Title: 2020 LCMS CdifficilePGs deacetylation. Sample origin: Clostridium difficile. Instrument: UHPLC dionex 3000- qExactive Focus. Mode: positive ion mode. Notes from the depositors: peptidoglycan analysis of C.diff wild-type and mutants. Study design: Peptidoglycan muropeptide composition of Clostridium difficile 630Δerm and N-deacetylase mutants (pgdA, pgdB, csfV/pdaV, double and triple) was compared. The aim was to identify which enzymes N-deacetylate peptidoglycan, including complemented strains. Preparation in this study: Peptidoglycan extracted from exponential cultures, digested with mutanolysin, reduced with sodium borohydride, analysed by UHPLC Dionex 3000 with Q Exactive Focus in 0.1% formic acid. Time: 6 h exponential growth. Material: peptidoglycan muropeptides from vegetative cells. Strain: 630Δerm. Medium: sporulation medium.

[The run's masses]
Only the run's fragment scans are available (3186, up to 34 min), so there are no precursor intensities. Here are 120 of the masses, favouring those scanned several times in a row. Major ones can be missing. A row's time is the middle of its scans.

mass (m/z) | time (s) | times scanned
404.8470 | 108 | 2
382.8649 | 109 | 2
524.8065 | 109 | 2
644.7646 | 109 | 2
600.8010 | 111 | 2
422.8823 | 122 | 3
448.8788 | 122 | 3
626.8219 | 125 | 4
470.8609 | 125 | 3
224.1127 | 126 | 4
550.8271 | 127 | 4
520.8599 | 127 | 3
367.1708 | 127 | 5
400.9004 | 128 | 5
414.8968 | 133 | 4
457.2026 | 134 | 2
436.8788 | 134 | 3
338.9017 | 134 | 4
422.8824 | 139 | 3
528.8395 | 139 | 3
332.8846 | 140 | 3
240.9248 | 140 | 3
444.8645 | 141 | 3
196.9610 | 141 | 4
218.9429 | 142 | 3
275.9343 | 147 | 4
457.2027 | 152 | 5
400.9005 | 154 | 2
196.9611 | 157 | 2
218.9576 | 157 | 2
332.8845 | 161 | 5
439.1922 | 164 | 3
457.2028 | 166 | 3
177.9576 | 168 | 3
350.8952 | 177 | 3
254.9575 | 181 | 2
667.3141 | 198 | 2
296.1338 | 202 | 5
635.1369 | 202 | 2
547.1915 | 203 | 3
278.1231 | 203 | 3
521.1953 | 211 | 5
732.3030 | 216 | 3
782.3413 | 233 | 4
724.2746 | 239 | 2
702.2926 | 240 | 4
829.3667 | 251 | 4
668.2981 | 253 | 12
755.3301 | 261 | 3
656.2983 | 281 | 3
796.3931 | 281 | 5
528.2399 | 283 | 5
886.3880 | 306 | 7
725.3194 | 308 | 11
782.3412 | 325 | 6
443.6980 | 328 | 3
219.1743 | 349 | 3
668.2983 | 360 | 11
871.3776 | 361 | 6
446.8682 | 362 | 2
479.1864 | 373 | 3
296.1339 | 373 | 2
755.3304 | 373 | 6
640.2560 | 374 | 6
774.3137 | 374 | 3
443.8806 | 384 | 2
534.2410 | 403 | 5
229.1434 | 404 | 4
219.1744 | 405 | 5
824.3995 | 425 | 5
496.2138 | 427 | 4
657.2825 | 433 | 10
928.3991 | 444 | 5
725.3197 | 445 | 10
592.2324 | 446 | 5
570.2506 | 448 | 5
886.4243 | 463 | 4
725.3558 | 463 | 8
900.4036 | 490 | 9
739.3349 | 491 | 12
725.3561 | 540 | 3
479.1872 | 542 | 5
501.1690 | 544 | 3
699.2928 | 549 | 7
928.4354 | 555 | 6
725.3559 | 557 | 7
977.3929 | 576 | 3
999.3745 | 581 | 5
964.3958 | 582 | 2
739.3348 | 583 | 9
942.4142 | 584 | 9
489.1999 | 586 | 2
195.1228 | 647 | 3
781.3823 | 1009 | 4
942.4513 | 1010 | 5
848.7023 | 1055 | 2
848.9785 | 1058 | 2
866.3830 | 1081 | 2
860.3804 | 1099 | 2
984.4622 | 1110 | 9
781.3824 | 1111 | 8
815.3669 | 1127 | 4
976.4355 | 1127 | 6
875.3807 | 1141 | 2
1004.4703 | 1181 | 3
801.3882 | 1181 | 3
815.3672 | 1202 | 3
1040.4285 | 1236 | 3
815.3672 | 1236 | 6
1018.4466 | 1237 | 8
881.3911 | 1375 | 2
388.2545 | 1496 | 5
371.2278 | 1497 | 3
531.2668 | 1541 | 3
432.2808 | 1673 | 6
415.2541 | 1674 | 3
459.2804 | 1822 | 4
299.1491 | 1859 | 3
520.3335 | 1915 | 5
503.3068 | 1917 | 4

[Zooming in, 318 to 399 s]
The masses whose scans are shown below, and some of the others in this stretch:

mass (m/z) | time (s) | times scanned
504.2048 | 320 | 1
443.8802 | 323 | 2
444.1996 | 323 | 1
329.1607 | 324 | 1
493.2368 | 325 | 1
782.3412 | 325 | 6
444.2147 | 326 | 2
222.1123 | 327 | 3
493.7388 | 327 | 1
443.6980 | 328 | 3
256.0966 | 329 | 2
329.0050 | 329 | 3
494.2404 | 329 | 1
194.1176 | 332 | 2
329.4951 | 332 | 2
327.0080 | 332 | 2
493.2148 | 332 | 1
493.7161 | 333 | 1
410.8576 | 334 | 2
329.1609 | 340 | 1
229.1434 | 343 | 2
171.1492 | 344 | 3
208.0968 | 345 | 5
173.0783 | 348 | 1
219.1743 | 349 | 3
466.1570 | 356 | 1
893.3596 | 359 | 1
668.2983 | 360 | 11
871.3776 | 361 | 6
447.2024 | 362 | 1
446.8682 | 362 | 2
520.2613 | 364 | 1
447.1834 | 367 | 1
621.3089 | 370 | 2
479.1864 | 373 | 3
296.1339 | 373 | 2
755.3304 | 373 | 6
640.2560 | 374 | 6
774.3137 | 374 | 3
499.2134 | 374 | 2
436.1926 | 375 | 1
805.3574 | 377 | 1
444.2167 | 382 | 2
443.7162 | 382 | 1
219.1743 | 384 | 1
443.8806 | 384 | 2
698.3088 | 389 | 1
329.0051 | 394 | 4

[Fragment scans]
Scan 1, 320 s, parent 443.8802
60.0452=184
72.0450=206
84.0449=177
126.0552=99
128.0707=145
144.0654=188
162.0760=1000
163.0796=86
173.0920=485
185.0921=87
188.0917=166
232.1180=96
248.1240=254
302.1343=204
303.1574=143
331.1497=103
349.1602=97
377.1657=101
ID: By mass alone: 173.0920 C7H13N2O3+, 144.0654 C6H10NO3+, 128.0707 C6H10NO2+, 126.0552 C6H8NO2+, 84.0449 C4H6NO+, 72.0450 C3H6NO+, 60.0452 C2H6NO+. Commonly read as 84.0449 (glutamate or glutamine fragment), though other structures fit.

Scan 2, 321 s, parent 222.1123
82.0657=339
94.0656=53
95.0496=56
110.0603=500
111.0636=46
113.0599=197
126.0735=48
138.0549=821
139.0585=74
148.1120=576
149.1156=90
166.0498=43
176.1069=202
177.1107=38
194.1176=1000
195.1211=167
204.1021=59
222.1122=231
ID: Likely formula C12H15NO3 ([M+H]+, ion C12H16NO3+). (p = 0.82).
Peak assignments: 82.0657: C5H8N+ (loss of C7H8O3); 94.0656: C6H8N+ (loss of C6H8O3); 95.0496: C6H7O+ (loss of C6H9NO2); 110.0603: C6H8NO+ (loss of C6H8O2); 113.0599: C6H9O2+ (loss of C6H7NO); 138.0549: C7H8NO2+ (loss of C5H8O); 148.1120: C10H14N+ (loss of C2H2O3); 166.0498: C8H8NO3+ (loss of C4H8); 176.1069: C11H14NO+ (loss of CH2O2); 194.1176: C11H16NO2+ (loss of CO); 204.1021: C12H14NO2+ (loss of H2O); 222.1122: C12H16NO3+ (precursor)

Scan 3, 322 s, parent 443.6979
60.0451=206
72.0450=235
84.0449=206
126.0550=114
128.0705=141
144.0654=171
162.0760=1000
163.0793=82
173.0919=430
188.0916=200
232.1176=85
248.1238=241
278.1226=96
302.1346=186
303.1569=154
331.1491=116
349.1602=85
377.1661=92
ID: By mass alone: 173.0919 C7H13N2O3+, 144.0654 C6H10NO3+, 126.0550 C6H8NO2+, 84.0449 C4H6NO+, 72.0450 C3H6NO+, 60.0451 C2H6NO+. Commonly read as 84.0449 (glutamate or glutamine fragment), though other structures fit.

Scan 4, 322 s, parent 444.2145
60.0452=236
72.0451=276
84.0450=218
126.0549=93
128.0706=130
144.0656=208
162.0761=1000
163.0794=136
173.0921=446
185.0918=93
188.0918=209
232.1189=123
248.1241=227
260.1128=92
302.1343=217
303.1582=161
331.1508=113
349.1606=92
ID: By mass alone: 173.0921 C7H13N2O3+, 144.0656 C6H10NO3+, 128.0706 C6H10NO2+, 84.0450 C4H6NO+, 72.0451 C3H6NO+, 60.0452 C2H6NO+. Commonly read as 84.0450 (glutamate or glutamine fragment), though other structures fit.

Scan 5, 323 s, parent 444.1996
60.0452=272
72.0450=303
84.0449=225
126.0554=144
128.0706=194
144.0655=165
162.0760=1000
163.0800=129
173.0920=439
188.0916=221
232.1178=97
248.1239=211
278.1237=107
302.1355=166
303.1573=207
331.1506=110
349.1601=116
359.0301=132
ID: Likely magnesium adduct ion: MgC18H32N2O9+. (p = 0.52)

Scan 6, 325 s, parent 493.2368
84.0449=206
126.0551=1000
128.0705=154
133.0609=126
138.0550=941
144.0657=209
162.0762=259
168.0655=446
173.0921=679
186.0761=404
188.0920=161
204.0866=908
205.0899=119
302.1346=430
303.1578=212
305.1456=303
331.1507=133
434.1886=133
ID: By mass alone: 173.0921 C7H13N2O3+, 144.0657 C6H10NO3+, 126.0551 C6H8NO2+, 84.0449 C4H6NO+. Commonly read as 84.0449 (glutamate or glutamine fragment), though other structures fit.

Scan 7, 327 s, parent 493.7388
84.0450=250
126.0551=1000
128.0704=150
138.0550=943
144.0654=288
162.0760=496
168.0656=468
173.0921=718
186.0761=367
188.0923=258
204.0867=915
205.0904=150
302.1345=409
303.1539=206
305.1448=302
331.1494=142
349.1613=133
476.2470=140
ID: By mass alone: 173.0921 C7H13N2O3+, 144.0654 C6H10NO3+, 126.0551 C6H8NO2+, 84.0450 C4H6NO+. Commonly read as 84.0450 (glutamate or glutamine fragment), though other structures fit.

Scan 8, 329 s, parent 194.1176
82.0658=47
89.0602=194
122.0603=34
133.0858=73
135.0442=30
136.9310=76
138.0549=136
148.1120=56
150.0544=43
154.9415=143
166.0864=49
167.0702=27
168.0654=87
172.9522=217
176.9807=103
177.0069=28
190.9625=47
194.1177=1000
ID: Likely formula C11H15NO2 ([M+H]+, ion C11H16NO2+).

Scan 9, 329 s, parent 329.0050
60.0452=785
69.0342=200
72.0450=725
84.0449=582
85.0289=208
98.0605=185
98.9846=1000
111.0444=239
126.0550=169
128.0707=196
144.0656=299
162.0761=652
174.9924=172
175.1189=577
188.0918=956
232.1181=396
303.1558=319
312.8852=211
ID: Likely formula C10H14N2O4S2 ([M+K]+, ion C10H14KN2O4S2+). (p = 0.92). Likely class: Benzene and substituted derivatives. A better scan would help confirm this.
Peak assignments: 60.0452: C2H6NO+; 69.0342: C4H5O+; 72.0450: C3H6NO+; 84.0449: C4H6NO+; 85.0289: C4H5O2+; 98.0605: C5H8NO+; 98.9846: C2H4KO2+; 111.0444: C6H7O2+; 126.0550: C6H8NO2+; 128.0707: C6H10NO2+; 144.0656: C6H10NO3+ (loss of C4H4KNOS2); 162.0761: C6H12NO4+ (loss of C4H2KNS2); 188.0918: C8H14NO4+ (loss of C2KNS2)

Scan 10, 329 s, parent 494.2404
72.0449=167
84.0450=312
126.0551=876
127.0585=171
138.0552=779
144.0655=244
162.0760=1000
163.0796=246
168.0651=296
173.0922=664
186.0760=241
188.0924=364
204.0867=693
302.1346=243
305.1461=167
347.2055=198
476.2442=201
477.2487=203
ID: By mass alone: 173.0922 C7H13N2O3+, 144.0655 C6H10NO3+, 138.0552 C7H8NO2+, 126.0551 C6H8NO2+, 84.0450 C4H6NO+, 72.0449 C3H6NO+. Commonly read as 84.0450 (glutamate or glutamine fragment), though other structures fit.

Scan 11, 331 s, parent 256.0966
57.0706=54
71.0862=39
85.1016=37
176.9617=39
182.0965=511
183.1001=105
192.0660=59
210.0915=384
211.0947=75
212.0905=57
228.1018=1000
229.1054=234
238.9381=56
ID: Ion formula probably C15H14NO3+. (p = 0.77).
Peak assignments: 182.0965: C13H12N+ (loss of C2H2O3); 192.0660: C10H10NO3+ (loss of C5H4); 210.0915: C14H12NO+ (loss of CH2O2); 228.1018: C14H14NO2+ (loss of CO)

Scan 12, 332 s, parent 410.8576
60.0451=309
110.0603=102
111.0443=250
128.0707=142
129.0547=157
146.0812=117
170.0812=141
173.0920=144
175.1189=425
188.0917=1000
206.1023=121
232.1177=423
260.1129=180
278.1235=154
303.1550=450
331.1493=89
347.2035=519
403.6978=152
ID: By mass alone: 173.0920 C7H13N2O3+, 146.0812 C6H12NO3+, 129.0547 C6H9O3+, 128.0707 C6H10NO2+, 111.0443 C6H7O2+, 110.0603 C6H8NO+, 60.0451 C2H6NO+.

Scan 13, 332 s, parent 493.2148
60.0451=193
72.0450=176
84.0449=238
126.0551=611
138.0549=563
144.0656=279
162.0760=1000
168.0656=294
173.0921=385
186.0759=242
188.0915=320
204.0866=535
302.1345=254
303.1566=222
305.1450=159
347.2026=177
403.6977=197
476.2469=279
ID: By mass alone: 173.0921 C7H13N2O3+, 144.0656 C6H10NO3+, 126.0551 C6H8NO2+, 84.0449 C4H6NO+, 72.0450 C3H6NO+, 60.0451 C2H6NO+. Commonly read as 84.0449 (glutamate or glutamine fragment), though other structures fit.

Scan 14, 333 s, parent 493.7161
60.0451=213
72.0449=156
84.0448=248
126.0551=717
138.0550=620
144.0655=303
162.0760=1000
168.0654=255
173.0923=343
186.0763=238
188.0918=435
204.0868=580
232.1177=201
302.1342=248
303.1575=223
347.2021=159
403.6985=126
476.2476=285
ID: By mass alone: 173.0923 C7H13N2O3+, 144.0655 C6H10NO3+, 126.0551 C6H8NO2+, 84.0448 C4H6NO+, 72.0449 C3H6NO+, 60.0451 C2H6NO+. Commonly read as 84.0448 (glutamate or glutamine fragment), though other structures fit.

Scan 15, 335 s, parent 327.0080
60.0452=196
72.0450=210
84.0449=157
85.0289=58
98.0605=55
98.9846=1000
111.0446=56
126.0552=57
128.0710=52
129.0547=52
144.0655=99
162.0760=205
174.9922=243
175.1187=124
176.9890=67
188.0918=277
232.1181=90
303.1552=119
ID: By mass alone: 126.0552 C6H8NO2+, 111.0446 C6H7O2+, 98.0605 C5H8NO+, 85.0289 C4H5O2+, 84.0449 C4H6NO+, 72.0450 C3H6NO+, 60.0452 C2H6NO+. Commonly read as 84.0449 (glutamate or glutamine fragment), though other structures fit.

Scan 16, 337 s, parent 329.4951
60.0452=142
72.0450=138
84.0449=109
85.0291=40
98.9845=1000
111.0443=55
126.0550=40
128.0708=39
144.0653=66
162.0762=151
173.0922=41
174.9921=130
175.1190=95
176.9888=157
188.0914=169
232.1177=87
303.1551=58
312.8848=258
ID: By mass alone: 111.0443 C6H7O2+, 84.0449 C4H6NO+, 72.0450 C3H6NO+, 60.0452 C2H6NO+.

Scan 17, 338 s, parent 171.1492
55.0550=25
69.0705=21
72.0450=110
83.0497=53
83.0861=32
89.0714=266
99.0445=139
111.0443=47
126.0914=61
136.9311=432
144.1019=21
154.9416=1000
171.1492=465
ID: By mass alone: 126.0914 C7H12NO+, 89.0714 C3H9N2O+, 83.0497 C5H7O+, 72.0450 C3H6NO+.

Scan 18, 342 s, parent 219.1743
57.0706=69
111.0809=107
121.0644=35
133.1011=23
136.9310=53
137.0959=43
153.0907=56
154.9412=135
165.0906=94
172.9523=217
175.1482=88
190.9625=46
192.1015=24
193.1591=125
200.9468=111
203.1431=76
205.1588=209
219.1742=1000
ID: Composition C15H23O+; not identified further.

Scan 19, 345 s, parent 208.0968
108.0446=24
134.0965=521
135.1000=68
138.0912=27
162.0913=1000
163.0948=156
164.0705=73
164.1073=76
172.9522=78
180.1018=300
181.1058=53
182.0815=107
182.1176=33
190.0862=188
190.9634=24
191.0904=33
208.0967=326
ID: Composition C11H14NO3+; not identified further. (p = 0.91).
Peak assignments: 134.0965: C9H12N+ (loss of C2H2O3); 162.0913: C10H12NO+ (loss of CH2O2); 164.0705: C9H10NO2+ (loss of C2H4O); 164.1073: C10H14NO+ (loss of CO2); 180.1018: C10H14NO2+ (loss of CO); 182.0815: C9H12NO3+ (loss of C2H2); 190.0862: C11H12NO2+ (loss of H2O); 208.0967: C11H14NO3+ (precursor)

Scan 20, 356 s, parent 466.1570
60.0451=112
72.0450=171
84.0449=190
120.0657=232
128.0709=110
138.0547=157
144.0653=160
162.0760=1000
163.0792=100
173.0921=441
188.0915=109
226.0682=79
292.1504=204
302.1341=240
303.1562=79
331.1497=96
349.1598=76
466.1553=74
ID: By mass alone: 173.0921 C7H13N2O3+, 144.0653 C6H10NO3+, 128.0709 C6H10NO2+, 120.0657 C4H10NO3+, 84.0449 C4H6NO+, 72.0450 C3H6NO+, 60.0451 C2H6NO+. Commonly read as 84.0449 (glutamate or glutamine fragment), though other structures fit.

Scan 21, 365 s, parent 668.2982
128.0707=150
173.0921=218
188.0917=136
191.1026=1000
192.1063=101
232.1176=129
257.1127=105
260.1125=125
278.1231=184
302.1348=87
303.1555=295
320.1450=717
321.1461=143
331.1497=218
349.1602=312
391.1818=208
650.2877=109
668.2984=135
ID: Level 4: C31H39FN9O7+.
Peak assignments: 128.0707: C6H10NO2+; 173.0921: C7H13N2O3+; 188.0917: C8H14NO4+; 191.1026: C7H15N2O4+; 650.2877: C31H37FN9O6+ (loss of H2O); 668.2984: C31H39FN9O7+ (precursor)

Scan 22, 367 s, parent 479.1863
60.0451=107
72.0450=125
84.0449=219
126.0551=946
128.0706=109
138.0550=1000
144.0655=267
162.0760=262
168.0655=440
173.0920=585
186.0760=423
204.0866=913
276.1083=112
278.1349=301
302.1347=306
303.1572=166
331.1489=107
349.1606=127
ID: By mass alone: 173.0920 C7H13N2O3+, 144.0655 C6H10NO3+, 126.0551 C6H8NO2+, 84.0449 C4H6NO+, 72.0450 C3H6NO+, 60.0451 C2H6NO+. Commonly read as 84.0449 (glutamate or glutamine fragment), though other structures fit.

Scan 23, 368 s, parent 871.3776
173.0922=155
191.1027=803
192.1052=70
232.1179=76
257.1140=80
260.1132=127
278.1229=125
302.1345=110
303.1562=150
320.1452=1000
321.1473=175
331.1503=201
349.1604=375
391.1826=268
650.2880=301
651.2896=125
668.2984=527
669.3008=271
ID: By mass alone: 173.0922 C7H13N2O3+.

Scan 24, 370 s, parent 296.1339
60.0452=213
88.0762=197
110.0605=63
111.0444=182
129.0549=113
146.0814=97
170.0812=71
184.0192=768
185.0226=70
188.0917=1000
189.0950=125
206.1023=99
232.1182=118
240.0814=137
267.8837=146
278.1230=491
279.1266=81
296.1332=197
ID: Ion formula probably C11H22NO8+. (p = 0.73).
Peak assignments: 60.0452: C2H6NO+; 88.0762: C4H10NO+; 110.0605: C6H8NO+; 111.0444: C6H7O2+; 129.0549: C6H9O3+ (loss of C5H13NO5); 146.0814: C6H12NO3+ (loss of C5H10O5); 170.0812: C8H12NO3+; 188.0917: C8H14NO4+ (loss of C3H8O4); 206.1023: C8H16NO5+ (loss of C3H6O3); 232.1182: C10H18NO5+ (loss of CH2O2 + H2O); 278.1230: C11H20NO7+ (loss of H2O); 296.1332: C11H22NO8+ (precursor)

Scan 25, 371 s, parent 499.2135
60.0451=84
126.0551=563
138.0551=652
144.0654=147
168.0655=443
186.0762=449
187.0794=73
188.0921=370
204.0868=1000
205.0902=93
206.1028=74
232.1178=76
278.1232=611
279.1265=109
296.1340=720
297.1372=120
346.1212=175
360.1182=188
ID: By mass alone: 144.0654 C6H10NO3+, 138.0551 C7H8NO2+, 126.0551 C6H8NO2+, 60.0451 C2H6NO+.

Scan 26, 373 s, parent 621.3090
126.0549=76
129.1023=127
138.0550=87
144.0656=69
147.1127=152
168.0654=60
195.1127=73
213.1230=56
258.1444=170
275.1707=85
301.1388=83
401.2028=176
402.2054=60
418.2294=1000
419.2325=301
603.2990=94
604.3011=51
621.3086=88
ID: Ion C30H38FN10O4+; neutral C30H37FN10O4, RDBE 17; structure open.
Peak assignments: 126.0549: C6H8NO2+; 129.1023: C6H13N2O+; 138.0550: C7H8NO2+; 144.0656: C6H10NO3+; 147.1127: C6H15N2O2+; 168.0654: C8H10NO3+; 603.2990: C30H36FN10O3+ (loss of H2O); 621.3086: C30H38FN10O4+ (precursor)

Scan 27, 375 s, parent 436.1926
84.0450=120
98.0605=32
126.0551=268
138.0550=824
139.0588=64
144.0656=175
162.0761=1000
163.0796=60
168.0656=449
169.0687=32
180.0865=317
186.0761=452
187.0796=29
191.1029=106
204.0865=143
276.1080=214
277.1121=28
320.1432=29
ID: By mass alone: 144.0656 C6H10NO3+, 138.0550 C7H8NO2+, 126.0551 C6H8NO2+, 84.0450 C4H6NO+.

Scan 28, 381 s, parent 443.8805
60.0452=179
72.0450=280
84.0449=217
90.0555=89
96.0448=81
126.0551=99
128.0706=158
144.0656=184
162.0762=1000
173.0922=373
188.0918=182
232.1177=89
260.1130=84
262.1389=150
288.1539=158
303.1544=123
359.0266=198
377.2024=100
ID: By mass alone: 173.0922 C7H13N2O3+, 144.0656 C6H10NO3+, 126.0551 C6H8NO2+, 96.0448 C5H6NO+, 90.0555 C3H8NO2+, 84.0449 C4H6NO+, 72.0450 C3H6NO+, 60.0452 C2H6NO+. Commonly read as 84.0449 (glutamate or glutamine fragment), though other structures fit.

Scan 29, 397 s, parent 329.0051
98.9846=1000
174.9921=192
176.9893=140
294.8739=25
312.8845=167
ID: Likely formula C10H14N2O4S2 ([M+K]+, ion C10H14KN2O4S2+). (p = 0.99). Likely class: Benzene and substituted derivatives.
Peak assignments: 98.9846: C2H4KO2+; 176.9893: C6H6KN2S+ (loss of C4H8O4S)

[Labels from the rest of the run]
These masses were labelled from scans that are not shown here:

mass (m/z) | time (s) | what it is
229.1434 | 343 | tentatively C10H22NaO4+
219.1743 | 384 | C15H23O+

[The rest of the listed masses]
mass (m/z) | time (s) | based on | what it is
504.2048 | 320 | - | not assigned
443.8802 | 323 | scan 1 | not assigned
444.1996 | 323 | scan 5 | probably a magnesium adduct ion
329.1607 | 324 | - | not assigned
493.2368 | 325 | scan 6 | not assigned
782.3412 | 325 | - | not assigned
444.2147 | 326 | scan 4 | not assigned
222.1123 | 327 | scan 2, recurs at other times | probably C12H15NO3 [M+H]+ (perhaps background, or a peak's tail)
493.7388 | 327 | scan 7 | not assigned
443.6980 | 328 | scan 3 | not assigned
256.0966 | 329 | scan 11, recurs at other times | tentatively C15H14NO3+ (perhaps background, or a peak's tail)
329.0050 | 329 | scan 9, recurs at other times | probably C10H14N2O4S2 [M+K]+ (perhaps background, or a peak's tail)
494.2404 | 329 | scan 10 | not assigned
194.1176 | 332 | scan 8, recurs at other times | probably C11H15NO2 [M+H]+ (perhaps background, or a peak's tail)
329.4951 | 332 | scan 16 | not assigned
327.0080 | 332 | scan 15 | not assigned
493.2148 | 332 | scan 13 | not assigned
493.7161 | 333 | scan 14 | not assigned
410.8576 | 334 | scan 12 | not assigned
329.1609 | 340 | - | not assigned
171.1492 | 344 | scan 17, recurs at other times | not assigned (perhaps background, or a peak's tail)
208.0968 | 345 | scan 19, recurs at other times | C11H14NO3+ (perhaps background, or a peak's tail)
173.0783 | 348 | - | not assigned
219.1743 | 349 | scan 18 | probably C15H23O+
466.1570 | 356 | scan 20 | not assigned
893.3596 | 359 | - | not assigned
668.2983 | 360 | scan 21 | C31H39FN9O7+
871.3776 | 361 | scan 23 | not assigned
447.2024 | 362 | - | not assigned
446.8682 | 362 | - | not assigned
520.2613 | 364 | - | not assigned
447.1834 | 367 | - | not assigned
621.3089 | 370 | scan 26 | C30H38FN10O4+
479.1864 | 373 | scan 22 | not assigned
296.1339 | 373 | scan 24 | tentatively C11H22NO8+
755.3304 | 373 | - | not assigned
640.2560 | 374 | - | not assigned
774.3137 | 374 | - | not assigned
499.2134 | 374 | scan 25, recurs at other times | not assigned (perhaps background, or a peak's tail)
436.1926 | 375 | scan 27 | not assigned
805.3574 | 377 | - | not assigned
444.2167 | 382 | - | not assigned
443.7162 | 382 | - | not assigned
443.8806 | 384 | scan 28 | not assigned
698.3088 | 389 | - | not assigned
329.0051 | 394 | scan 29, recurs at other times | probably C10H14N2O4S2 [M+K]+ (perhaps background, or a peak's tail)